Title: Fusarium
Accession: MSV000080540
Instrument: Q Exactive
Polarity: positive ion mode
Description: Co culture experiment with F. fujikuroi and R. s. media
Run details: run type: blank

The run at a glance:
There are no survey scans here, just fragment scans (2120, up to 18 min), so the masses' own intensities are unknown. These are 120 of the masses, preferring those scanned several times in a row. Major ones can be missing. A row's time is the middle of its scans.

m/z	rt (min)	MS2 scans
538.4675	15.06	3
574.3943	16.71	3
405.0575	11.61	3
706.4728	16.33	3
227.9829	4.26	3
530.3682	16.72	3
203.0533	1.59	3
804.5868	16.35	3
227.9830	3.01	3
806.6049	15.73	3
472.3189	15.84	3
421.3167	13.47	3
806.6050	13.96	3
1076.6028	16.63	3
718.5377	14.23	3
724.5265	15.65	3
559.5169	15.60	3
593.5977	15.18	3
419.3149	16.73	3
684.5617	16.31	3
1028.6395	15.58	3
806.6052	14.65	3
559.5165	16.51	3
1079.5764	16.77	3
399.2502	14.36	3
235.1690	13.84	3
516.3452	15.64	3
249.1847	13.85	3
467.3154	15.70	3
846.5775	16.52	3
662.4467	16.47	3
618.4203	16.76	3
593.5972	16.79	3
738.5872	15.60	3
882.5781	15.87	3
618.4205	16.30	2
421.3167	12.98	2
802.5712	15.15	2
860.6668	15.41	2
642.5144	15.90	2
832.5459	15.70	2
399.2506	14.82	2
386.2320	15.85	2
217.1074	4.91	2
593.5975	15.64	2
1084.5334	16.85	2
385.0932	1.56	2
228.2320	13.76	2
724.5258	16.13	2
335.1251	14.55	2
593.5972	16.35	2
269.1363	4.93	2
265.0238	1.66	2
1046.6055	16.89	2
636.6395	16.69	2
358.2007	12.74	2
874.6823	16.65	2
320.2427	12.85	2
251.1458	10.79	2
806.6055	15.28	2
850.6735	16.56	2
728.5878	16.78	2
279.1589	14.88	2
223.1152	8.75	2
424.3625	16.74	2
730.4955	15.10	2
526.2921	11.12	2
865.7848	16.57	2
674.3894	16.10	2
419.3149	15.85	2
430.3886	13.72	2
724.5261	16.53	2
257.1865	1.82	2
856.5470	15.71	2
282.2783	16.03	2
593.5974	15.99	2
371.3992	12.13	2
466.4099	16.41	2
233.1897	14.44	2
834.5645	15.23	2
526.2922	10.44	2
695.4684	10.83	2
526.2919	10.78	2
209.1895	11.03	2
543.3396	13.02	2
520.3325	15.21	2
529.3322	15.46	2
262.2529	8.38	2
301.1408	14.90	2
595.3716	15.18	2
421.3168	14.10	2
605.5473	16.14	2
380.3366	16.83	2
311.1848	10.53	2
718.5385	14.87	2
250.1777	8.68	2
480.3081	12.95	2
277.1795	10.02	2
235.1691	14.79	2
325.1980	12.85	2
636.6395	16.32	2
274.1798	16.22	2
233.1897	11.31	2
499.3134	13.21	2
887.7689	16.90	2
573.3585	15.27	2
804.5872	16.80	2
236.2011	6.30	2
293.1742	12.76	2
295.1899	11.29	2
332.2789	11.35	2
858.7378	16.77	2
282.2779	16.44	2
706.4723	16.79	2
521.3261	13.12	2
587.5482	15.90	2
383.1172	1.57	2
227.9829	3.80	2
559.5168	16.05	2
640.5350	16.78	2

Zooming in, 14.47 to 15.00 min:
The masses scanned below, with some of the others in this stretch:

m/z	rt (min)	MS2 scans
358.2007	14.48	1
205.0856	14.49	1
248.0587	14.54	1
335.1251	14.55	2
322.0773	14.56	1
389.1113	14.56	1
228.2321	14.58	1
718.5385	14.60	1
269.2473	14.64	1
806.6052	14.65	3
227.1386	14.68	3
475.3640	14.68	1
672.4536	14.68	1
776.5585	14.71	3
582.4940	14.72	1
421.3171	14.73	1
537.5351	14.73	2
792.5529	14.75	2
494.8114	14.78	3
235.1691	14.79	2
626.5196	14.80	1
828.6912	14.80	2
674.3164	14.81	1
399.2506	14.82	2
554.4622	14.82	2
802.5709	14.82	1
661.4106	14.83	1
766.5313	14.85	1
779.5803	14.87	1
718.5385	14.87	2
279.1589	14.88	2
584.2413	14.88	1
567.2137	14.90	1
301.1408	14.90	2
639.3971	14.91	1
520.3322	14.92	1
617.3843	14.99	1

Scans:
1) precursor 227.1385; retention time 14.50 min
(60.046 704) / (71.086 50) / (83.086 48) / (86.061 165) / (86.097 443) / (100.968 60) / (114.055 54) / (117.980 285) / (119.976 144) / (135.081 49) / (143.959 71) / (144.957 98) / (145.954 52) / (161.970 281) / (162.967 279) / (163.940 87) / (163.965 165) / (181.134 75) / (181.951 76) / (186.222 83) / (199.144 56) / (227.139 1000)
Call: C11H19N2O3+; most likely C11H18N2O3 as [M+H]+. No structure assigned.

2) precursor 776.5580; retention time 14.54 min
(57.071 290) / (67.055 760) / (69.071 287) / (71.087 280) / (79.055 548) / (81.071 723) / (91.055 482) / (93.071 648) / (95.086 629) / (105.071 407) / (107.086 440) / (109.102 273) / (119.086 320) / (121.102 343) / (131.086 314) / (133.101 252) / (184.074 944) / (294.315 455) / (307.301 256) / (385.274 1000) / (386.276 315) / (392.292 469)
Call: Best ion formula, uncertain: C45H79NO7P+. Likely class: Glycerophospholipids.
Assigned peaks: 57.071: C4H9+ | 67.055: C5H7+ | 69.071: C5H9+ | 71.087: C5H11+ | 79.055: C6H7+ | 81.071: C6H9+ | 91.055: C7H7+ | 93.071: C7H9+ | 95.086: C7H11+ | 105.071: C8H9+ | 107.086: C8H11+ | 109.102: C8H13+ | 119.086: C9H11+ | 121.102: C9H13+ | 131.086: C10H11+ | 133.101: C10H13+ | 184.074: C5H15NO4P+ | 294.315: C20H40N+ | 307.301: C21H39O+ | 392.292: C20H43NO4P+

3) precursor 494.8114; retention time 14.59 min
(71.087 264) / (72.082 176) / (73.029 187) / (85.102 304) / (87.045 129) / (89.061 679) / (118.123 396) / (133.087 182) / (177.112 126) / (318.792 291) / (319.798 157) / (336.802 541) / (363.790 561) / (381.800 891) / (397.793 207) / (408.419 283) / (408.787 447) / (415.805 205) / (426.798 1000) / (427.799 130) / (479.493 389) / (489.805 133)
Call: Likely inorganic or metal-containing ion.

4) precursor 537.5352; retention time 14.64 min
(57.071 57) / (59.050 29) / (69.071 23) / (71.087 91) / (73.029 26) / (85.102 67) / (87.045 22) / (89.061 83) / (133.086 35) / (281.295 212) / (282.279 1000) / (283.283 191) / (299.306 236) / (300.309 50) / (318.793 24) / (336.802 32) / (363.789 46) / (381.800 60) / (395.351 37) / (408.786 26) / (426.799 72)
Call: [M+H]+ of C34H68N2O2; a weak lead is N-[2-(hexadecanoylamino)ethyl]hexadecanamide, CCCCCCCCCCCCCCCC(=O)NCCNC(=O)CCCCCCCCCCCCCCC or something close to it. Likely class: Fatty Acyls.
Assigned peaks: 57.071: C4H9+ | 71.087: C5H11+ | 85.102: C6H13+ | 281.295: C18H37N2+ | 282.279: C18H36NO+ | 299.306: C18H39N2O+

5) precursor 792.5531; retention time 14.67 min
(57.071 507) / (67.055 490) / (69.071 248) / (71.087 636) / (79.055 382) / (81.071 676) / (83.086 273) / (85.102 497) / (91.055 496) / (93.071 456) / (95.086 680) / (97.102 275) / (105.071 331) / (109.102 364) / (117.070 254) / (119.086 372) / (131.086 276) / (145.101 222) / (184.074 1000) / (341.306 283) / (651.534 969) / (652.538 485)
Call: Best ion formula, uncertain: C45H79NO8P+. Likely class: Glycerophospholipids.
Assigned peaks: 57.071: C4H9+ | 67.055: C5H7+ | 69.071: C5H9+ | 71.087: C5H11+ | 79.055: C6H7+ | 81.071: C6H9+ | 83.086: C6H11+ | 85.102: C6H13+ | 91.055: C7H7+ | 93.071: C7H9+ | 95.086: C7H11+ | 97.102: C7H13+ | 105.071: C8H9+ | 109.102: C8H13+ | 117.070: C9H9+ | 119.086: C9H11+ | 131.086: C10H11+ | 145.101: C11H13+ | 184.074: C5H15NO4P+ | 341.306: C21H41O3+

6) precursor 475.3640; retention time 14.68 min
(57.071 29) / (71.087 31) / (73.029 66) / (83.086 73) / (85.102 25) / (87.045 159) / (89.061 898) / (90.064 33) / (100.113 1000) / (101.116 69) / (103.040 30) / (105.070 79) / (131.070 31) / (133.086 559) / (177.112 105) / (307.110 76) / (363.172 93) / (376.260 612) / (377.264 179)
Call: Fragments with one fitting formula: 133.086 C6H13O3+, 105.070 C8H9+, 100.113 C6H14N+, 89.061 C4H9O2+, 87.045 C4H7O2+, 83.086 C6H11+, 73.029 C3H5O2+. Often a marker: 133.086 (polyethylene glycol unit), 89.061 (polyethylene glycol unit); isomers are possible.

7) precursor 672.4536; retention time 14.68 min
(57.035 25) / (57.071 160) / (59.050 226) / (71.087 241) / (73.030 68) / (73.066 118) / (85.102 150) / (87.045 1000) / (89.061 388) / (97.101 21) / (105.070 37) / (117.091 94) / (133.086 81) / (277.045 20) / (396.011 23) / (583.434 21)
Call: Best ion formula, uncertain: C32H66NO13+. The call may need more than this one scan.
Assigned peaks: 57.071: C4H9+ | 59.050: C3H7O+ | 71.087: C5H11+ | 73.030: C3H5O2+ | 73.066: C4H9O+ | 85.102: C6H13+ | 87.045: C4H7O2+ | 89.061: C4H9O2+ | 117.091: C6H13O2+ | 133.086: C6H13O3+

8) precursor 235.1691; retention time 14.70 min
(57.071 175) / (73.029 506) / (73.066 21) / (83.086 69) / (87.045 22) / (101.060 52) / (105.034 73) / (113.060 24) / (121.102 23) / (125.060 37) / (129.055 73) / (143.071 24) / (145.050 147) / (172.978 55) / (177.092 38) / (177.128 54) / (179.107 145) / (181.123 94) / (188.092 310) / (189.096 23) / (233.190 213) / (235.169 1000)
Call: C15H23O2+; most likely C15H22O2 as [M+H]+. No structure assigned.
Assigned peaks: 57.071: C4H9+ (C11H14O2 lost) | 73.029: C3H5O2+ (C12H18 lost) | 73.066: C4H9O+ (C11H14O lost) | 83.086: C6H11+ (C9H12O2 lost) | 87.045: C4H7O2+ (C11H16 lost) | 101.060: C5H9O2+ (C10H14 lost) | 105.034: C7H5O+ (C8H18O lost) | 113.060: C6H9O2+ (C9H14 lost) | 121.102: C9H13+ (C6H10O2 lost) | 125.060: C7H9O2+ (C8H14 lost) | 177.092: C11H13O2+ (C4H10 lost) | 177.128: C12H17O+ (C3H6O lost) | 179.107: C11H15O2+ (C4H8 lost) | 181.123: C11H17O2+ (C4H6 lost) | 235.169: precursor

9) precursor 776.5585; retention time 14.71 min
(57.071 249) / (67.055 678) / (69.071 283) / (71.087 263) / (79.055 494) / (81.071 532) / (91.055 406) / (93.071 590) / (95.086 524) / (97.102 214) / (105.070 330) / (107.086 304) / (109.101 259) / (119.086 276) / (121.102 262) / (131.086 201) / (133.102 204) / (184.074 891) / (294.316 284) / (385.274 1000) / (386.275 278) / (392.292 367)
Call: Best ion formula, uncertain: C45H79NO7P+. Likely class: Glycerophospholipids.
Assigned peaks: 57.071: C4H9+ | 67.055: C5H7+ | 69.071: C5H9+ | 71.087: C5H11+ | 79.055: C6H7+ | 81.071: C6H9+ | 91.055: C7H7+ | 93.071: C7H9+ | 95.086: C7H11+ | 97.102: C7H13+ | 105.070: C8H9+ | 107.086: C8H11+ | 109.101: C8H13+ | 119.086: C9H11+ | 121.102: C9H13+ | 131.086: C10H11+ | 133.102: C10H13+ | 184.074: C5H15NO4P+ | 294.316: C20H40N+ | 392.292: C20H43NO4P+

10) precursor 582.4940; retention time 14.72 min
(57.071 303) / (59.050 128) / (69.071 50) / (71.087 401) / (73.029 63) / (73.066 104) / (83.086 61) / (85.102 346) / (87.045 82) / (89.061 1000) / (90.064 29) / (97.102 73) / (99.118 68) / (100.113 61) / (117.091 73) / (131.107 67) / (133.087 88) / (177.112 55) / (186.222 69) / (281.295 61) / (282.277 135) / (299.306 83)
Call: [M+NH4]+ of C31H64O8; a weak lead is CCCCCCCCCCCCCCCCCOCCOCCOCCOCCOCCOCCOCCO or something close to it. Likely class: Organooxygen compounds.
Possible structures for C31H64O8 [M+NH4]+ (probability): CCCCCCCCCCCCCCCCCOCCOCCOCCOCCOCCOCCOCCO, p=0.18 | CCCCCCCCCCCCCCOCC(C)OCC(C)OCC(C)OCCOCCOCCOCCO, p=0.08 | CCCCCCCCCCCCCCCOCC(C)OCC(C)OCCOCCOCCOCCOCCO, p=0.07 | not listed, p=0.67
Assigned peaks: 57.071: C4H9+ | 59.050: C3H7O+ | 69.071: C5H9+ | 71.087: C5H11+ | 73.029: C3H5O2+ | 73.066: C4H9O+ | 83.086: C6H11+ | 85.102: C6H13+ | 87.045: C4H7O2+ | 97.102: C7H13+ | 99.118: C7H15+ | 117.091: C6H13O2+ | 131.107: C7H15O2+ | 186.222: C12H28N+

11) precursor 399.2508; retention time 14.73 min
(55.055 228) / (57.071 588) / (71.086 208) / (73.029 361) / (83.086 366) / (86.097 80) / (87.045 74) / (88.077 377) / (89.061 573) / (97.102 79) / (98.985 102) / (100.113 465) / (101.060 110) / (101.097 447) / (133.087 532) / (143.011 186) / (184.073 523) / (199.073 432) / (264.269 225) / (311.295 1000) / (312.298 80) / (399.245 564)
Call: Fragments with one fitting formula: 133.087 C6H13O3+, 101.097 C6H13O+, 101.060 C5H9O2+, 100.113 C6H14N+, 97.102 C7H13+, 89.061 C4H9O2+, 88.077 C4H10NO+, 87.045 C4H7O2+, 86.097 C5H12N+, 83.086 C6H11+, 73.029 C3H5O2+, 71.086 C5H11+. Often a marker: 133.087 (polyethylene glycol unit), 89.061 (polyethylene glycol unit); isomers are possible.

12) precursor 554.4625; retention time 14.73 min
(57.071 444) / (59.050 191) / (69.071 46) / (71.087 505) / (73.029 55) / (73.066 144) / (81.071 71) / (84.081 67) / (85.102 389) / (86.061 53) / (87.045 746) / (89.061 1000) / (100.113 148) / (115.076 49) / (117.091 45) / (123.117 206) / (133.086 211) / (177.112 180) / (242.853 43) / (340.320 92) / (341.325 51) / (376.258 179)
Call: C29H64NO8+; most likely C29H60O8 as [M+NH4]+. No structure assigned. Likely class: Organooxygen compounds.
Possible structures for C29H60O8 [M+NH4]+ (probability): CCCCCCCCCCCCOCC(C)OCC(C)OCC(C)OCCOCCOCCOCCO, p=0.19 | CCCCCCCCCCCCCOCC(C)OCC(C)OCCOCCOCCOCCOCCO, p=0.05 | CCCCCCCCCCCCOCCOCCOCCOCCOCCOCCOCCOC(C)C, p=0.05 | CCCCCCCCCCCCCCCOCCOCCOCCOCCOCCOCCOCCO, p=0.04 | not listed, p=0.67
Assigned peaks: 57.071: C4H9+ | 59.050: C3H7O+ | 69.071: C5H9+ | 71.087: C5H11+ | 73.029: C3H5O2+ | 73.066: C4H9O+ | 81.071: C6H9+ | 85.102: C6H13+ | 87.045: C4H7O2+ | 115.076: C6H11O2+ | 117.091: C6H13O2+ | 123.117: C9H15+

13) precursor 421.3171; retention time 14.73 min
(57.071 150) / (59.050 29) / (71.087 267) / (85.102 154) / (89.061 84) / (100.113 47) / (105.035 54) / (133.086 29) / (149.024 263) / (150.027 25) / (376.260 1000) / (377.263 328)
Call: Losses from the precursor: C2H7N to 376.260. Fragments with one fitting formula: 89.061 C4H9O2+, 85.102 C6H13+, 71.087 C5H11+.

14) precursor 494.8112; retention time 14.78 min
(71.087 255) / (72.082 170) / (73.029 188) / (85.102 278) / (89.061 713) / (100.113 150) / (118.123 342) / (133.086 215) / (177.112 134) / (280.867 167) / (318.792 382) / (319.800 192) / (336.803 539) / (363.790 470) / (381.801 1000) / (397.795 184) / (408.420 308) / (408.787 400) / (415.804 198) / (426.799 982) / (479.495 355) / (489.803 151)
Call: Likely inorganic or metal-containing ion.

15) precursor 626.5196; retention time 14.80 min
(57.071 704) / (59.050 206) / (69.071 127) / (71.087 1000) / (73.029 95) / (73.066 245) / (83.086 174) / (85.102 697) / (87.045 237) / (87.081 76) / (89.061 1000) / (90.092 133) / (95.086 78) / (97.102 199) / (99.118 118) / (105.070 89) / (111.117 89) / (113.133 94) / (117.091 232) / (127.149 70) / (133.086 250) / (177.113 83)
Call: C33H72NO9+; most likely C33H68O9 as [M+NH4]+. No structure assigned. Likely class: Organooxygen compounds.
Possible structures for C33H68O9 [M+NH4]+ (probability): CCCCCCCCCCCCCCCCCOCCOCCOCCOCCOCCOCCOCCOCCO, p=0.18 | CCCCCCCCCCCCCCCOCC(C)OCC(C)OCCOCCOCCOCCOCCOCCO, p=0.09 | CCCCCCCCCCCCOCC(C)OCC(C)OCC(C)OCC(C)OCC(C)OCCOCCOCCO, p=0.06 | not listed, p=0.67
Assigned peaks: 57.071: C4H9+ | 59.050: C3H7O+ | 69.071: C5H9+ | 71.087: C5H11+ | 73.029: C3H5O2+ | 73.066: C4H9O+ | 83.086: C6H11+ | 85.102: C6H13+ | 87.045: C4H7O2+ | 87.081: C5H11O+ | 95.086: C7H11+ | 97.102: C7H13+ | 99.118: C7H15+ | 105.070: C8H9+ | 111.117: C8H15+ | 113.133: C8H17+ | 117.091: C6H13O2+ | 127.149: C9H19+

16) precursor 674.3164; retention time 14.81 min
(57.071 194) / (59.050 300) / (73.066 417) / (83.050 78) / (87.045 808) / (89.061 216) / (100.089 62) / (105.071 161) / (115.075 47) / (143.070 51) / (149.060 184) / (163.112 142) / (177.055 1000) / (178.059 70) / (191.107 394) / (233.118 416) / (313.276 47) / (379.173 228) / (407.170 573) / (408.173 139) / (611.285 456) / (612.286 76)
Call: Best ion formula, uncertain: C35H48NO12+.
Assigned peaks: 57.071: C4H9+ | 59.050: C3H7O+ | 73.066: C4H9O+ | 83.050: C5H7O+ | 87.045: C4H7O2+ | 89.061: C4H9O2+ | 105.071: C8H9+ | 115.075: C6H11O2+ | 143.070: C7H11O3+ | 149.060: C9H9O2+ | 163.112: C11H15O+ | 177.055: C10H9O3+ | 191.107: C12H15O2+ | 233.118: C14H17O3+ | 313.276: C19H37O3+ | 407.170: C21H27O8+ | 611.285: C34H43O10+ (CH5NO2 lost)

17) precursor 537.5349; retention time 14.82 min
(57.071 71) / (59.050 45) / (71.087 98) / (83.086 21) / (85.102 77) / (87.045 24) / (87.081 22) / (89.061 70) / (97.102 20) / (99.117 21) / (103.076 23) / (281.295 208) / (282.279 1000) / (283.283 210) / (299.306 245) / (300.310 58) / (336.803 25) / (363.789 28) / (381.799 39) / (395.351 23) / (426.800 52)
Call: [M+H]+ of C34H68N2O2; a weak lead is N-[2-(hexadecanoylamino)ethyl]hexadecanamide, CCCCCCCCCCCCCCCC(=O)NCCNC(=O)CCCCCCCCCCCCCCC or something close to it. Likely class: Fatty Acyls.
Assigned peaks: 57.071: C4H9+ | 59.050: C3H7O+ | 71.087: C5H11+ | 85.102: C6H13+ | 281.295: C18H37N2+ | 282.279: C18H36NO+ | 299.306: C18H39N2O+

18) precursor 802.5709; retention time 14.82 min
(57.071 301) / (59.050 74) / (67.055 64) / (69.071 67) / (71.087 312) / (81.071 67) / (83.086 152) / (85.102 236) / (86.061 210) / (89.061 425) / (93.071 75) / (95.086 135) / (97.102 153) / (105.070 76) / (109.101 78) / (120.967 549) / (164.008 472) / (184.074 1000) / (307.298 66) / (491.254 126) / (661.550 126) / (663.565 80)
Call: Best ion formula, uncertain: C45H82NNaO7P+. Likely class: Glycerophospholipids.
Assigned peaks: 57.071: C4H9+ | 59.050: C3H7O+ | 67.055: C5H7+ | 69.071: C5H9+ | 71.087: C5H11+ | 81.071: C6H9+ | 83.086: C6H11+ | 85.102: C6H13+ | 86.061: C4H8NO+ | 93.071: C7H9+ | 95.086: C7H11+ | 97.102: C7H13+ | 105.070: C8H9+ | 109.101: C8H13+ | 164.008: C2H8NNaO4P+ | 307.298: C19H40NaO+ | 491.254: C25H41NaO6P+

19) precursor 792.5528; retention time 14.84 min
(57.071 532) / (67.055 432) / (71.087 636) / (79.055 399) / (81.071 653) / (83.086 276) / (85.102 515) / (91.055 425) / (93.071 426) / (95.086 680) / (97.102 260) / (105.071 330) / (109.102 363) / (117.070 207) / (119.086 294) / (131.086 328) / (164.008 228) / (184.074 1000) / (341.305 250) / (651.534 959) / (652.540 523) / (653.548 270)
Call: Best ion formula, uncertain: C45H79NO8P+. Likely class: Glycerophospholipids.
Assigned peaks: 57.071: C4H9+ | 67.055: C5H7+ | 71.087: C5H11+ | 79.055: C6H7+ | 81.071: C6H9+ | 83.086: C6H11+ | 85.102: C6H13+ | 91.055: C7H7+ | 93.071: C7H9+ | 95.086: C7H11+ | 97.102: C7H13+ | 105.071: C8H9+ | 109.102: C8H13+ | 117.070: C9H9+ | 119.086: C9H11+ | 131.086: C10H11+ | 184.074: C5H15NO4P+ | 341.305: C21H41O3+

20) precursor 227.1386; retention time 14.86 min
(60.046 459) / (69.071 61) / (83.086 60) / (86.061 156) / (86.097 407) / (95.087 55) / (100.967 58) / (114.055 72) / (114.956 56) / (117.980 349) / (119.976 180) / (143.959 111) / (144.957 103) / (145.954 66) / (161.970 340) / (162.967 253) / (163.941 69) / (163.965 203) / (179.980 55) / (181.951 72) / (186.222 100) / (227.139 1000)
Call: C11H19N2O3+; most likely C11H18N2O3 as [M+H]+. No structure assigned.

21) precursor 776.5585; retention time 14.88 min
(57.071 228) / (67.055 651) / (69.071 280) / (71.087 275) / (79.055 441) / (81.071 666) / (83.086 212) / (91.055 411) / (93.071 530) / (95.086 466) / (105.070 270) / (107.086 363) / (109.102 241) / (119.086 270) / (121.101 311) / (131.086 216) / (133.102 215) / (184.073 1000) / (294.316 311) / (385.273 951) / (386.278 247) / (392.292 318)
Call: Best ion formula, uncertain: C45H79NO7P+. Likely class: Glycerophospholipids.
Assigned peaks: 57.071: C4H9+ | 67.055: C5H7+ | 69.071: C5H9+ | 71.087: C5H11+ | 79.055: C6H7+ | 81.071: C6H9+ | 83.086: C6H11+ | 91.055: C7H7+ | 93.071: C7H9+ | 95.086: C7H11+ | 105.070: C8H9+ | 107.086: C8H11+ | 109.102: C8H13+ | 119.086: C9H11+ | 121.101: C9H13+ | 131.086: C10H11+ | 133.102: C10H13+ | 184.073: C5H15NO4P+ | 294.316: C20H40N+ | 385.273: C18H42O6P+ | 392.292: C24H40O4+•

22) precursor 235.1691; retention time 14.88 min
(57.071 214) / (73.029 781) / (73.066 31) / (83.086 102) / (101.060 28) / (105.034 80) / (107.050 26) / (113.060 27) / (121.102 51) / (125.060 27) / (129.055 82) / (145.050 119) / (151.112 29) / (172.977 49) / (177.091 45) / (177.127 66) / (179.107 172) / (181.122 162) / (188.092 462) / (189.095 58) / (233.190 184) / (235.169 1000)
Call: C15H23O2+; most likely C15H22O2 as [M+H]+. No structure assigned.
Assigned peaks: 57.071: C4H9+ (C11H14O2 lost) | 73.029: C3H5O2+ (C12H18 lost) | 83.086: C6H11+ (C9H12O2 lost) | 105.034: C7H5O+ (C8H18O lost) | 121.102: C9H13+ (C6H10O2 lost) | 177.091: C11H13O2+ (C4H10 lost) | 177.127: C12H17O+ (C3H6O lost) | 179.107: C11H15O2+ (C4H8 lost) | 181.122: C11H17O2+ (C4H6 lost) | 235.169: precursor

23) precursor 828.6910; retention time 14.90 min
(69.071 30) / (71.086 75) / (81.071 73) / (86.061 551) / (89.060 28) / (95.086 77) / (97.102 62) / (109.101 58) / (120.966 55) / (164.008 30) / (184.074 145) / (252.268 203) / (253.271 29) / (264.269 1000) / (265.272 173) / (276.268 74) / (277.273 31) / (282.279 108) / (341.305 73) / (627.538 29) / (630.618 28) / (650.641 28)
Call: Lipid HexCer 42:1;O3 (C48H93NO9, [M+H]+); chains and positions are not fixed.
Assigned peaks: 71.086: C5H11+ | 81.071: C6H9+ | 86.061: C4H8NO+ | 95.086: C7H11+ | 97.102: C7H13+ | 109.101: C8H13+ | 264.269: C18H34N+ | 282.279: C18H36NO+ | 341.305: C21H41O3+

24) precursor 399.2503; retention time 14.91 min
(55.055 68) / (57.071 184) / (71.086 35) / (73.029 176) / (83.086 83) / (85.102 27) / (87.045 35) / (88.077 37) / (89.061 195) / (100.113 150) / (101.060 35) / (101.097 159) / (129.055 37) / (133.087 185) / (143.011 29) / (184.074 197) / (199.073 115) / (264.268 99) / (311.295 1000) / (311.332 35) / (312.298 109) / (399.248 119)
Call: Best ion formula, uncertain: C18H40O7P+.

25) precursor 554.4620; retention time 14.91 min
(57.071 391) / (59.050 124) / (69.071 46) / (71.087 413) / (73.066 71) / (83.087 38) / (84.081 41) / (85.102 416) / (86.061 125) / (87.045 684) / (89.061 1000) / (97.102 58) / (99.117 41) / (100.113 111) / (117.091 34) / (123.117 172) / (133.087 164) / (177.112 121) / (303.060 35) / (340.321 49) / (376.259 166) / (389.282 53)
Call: C29H64NO8+; most likely C29H60O8 as [M+NH4]+. No structure assigned. Likely class: Organooxygen compounds.
Possible structures for C29H60O8 [M+NH4]+ (probability): CCCCCCCCCCCCOCC(C)OCC(C)OCC(C)OCCOCCOCCOCCO, p=0.19 | CCCCCCCCCCCCCOCC(C)OCC(C)OCCOCCOCCOCCOCCO, p=0.05 | CCCCCCCCCCCCOCCOCCOCCOCCOCCOCCOCCOC(C)C, p=0.05 | CCCCCCCCCCCCCCCOCCOCCOCCOCCOCCOCCOCCO, p=0.04 | not listed, p=0.67
Assigned peaks: 57.071: C4H9+ | 59.050: C3H7O+ | 69.071: C5H9+ | 71.087: C5H11+ | 73.066: C4H9O+ | 85.102: C6H13+ | 87.045: C4H7O2+ | 97.102: C7H13+ | 99.117: C7H15+ | 123.117: C9H15+

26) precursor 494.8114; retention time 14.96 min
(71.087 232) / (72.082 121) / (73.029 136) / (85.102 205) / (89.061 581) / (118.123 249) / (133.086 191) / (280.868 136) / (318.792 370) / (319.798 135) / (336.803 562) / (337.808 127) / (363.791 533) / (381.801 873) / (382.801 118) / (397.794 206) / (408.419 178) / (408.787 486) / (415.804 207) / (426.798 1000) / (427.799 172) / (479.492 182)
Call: Likely inorganic or metal-containing ion.

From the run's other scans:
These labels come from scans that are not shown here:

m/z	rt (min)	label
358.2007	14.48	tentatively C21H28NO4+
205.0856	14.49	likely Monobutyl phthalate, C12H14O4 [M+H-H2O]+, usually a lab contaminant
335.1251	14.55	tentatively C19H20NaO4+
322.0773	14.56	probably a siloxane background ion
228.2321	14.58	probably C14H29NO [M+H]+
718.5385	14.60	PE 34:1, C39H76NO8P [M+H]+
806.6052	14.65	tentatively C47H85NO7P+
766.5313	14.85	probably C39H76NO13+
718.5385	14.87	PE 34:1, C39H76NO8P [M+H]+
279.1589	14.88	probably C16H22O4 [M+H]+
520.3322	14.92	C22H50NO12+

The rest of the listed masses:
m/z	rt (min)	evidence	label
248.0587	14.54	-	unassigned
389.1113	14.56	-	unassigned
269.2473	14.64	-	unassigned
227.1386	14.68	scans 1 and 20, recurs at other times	probably C11H18N2O3 [M+H]+ (perhaps background, or a peak's tail)
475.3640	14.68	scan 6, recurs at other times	unassigned (perhaps background, or a peak's tail)
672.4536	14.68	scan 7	tentatively C32H66NO13+
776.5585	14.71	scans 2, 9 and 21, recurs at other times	tentatively C45H79NO7P+ (perhaps background, or a peak's tail)
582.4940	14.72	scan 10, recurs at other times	tentatively CCCCCCCCCCCCCCCCCOCCOCCOCCOCCOCCOCCOCCO or an isomer, C31H64O8 [M+NH4]+, usually a lab contaminant (perhaps background, or a peak's tail)
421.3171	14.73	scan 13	unassigned
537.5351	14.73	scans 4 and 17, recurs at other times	tentatively N-[2-(hexadecanoylamino)ethyl]hexadecanamide or an isomer, C34H68N2O2 [M+H]+, usually a lab contaminant (perhaps background, or a peak's tail)
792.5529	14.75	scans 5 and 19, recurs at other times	tentatively C45H79NO8P+ (perhaps background, or a peak's tail)
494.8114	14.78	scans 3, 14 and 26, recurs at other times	probably an inorganic or metal-containing ion (perhaps background, or a peak's tail)
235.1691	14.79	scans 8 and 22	probably C15H22O2 [M+H]+
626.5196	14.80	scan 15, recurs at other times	probably C33H68O9 [M+NH4]+ (perhaps background, or a peak's tail)
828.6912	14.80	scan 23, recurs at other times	HexCer 42:1;O3, C48H93NO9 [M+H]+ (perhaps background, or a peak's tail)
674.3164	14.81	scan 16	tentatively C35H48NO12+
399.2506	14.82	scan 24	tentatively C18H40O7P+
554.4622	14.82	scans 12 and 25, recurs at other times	probably C29H60O8 [M+NH4]+ (perhaps background, or a peak's tail)
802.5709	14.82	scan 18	tentatively C45H82NNaO7P+
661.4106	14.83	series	likely an ethoxylated polymer, one of a series with steps of C2H4O
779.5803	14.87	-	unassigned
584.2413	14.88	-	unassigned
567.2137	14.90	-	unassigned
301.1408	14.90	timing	probably [M+Na]+ of the molecule that gives 279.1589 (C16H22O4)
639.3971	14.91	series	likely an ethoxylated polymer, one of a series with steps of C2H4O
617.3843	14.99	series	likely an ethoxylated polymer, one of a series with steps of C2H4O

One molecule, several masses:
- At 14.88 min, 2 masses probably come from one molecule, C16H22O4: 279.1589 [M+H]+ and 301.1408 [M+Na]+.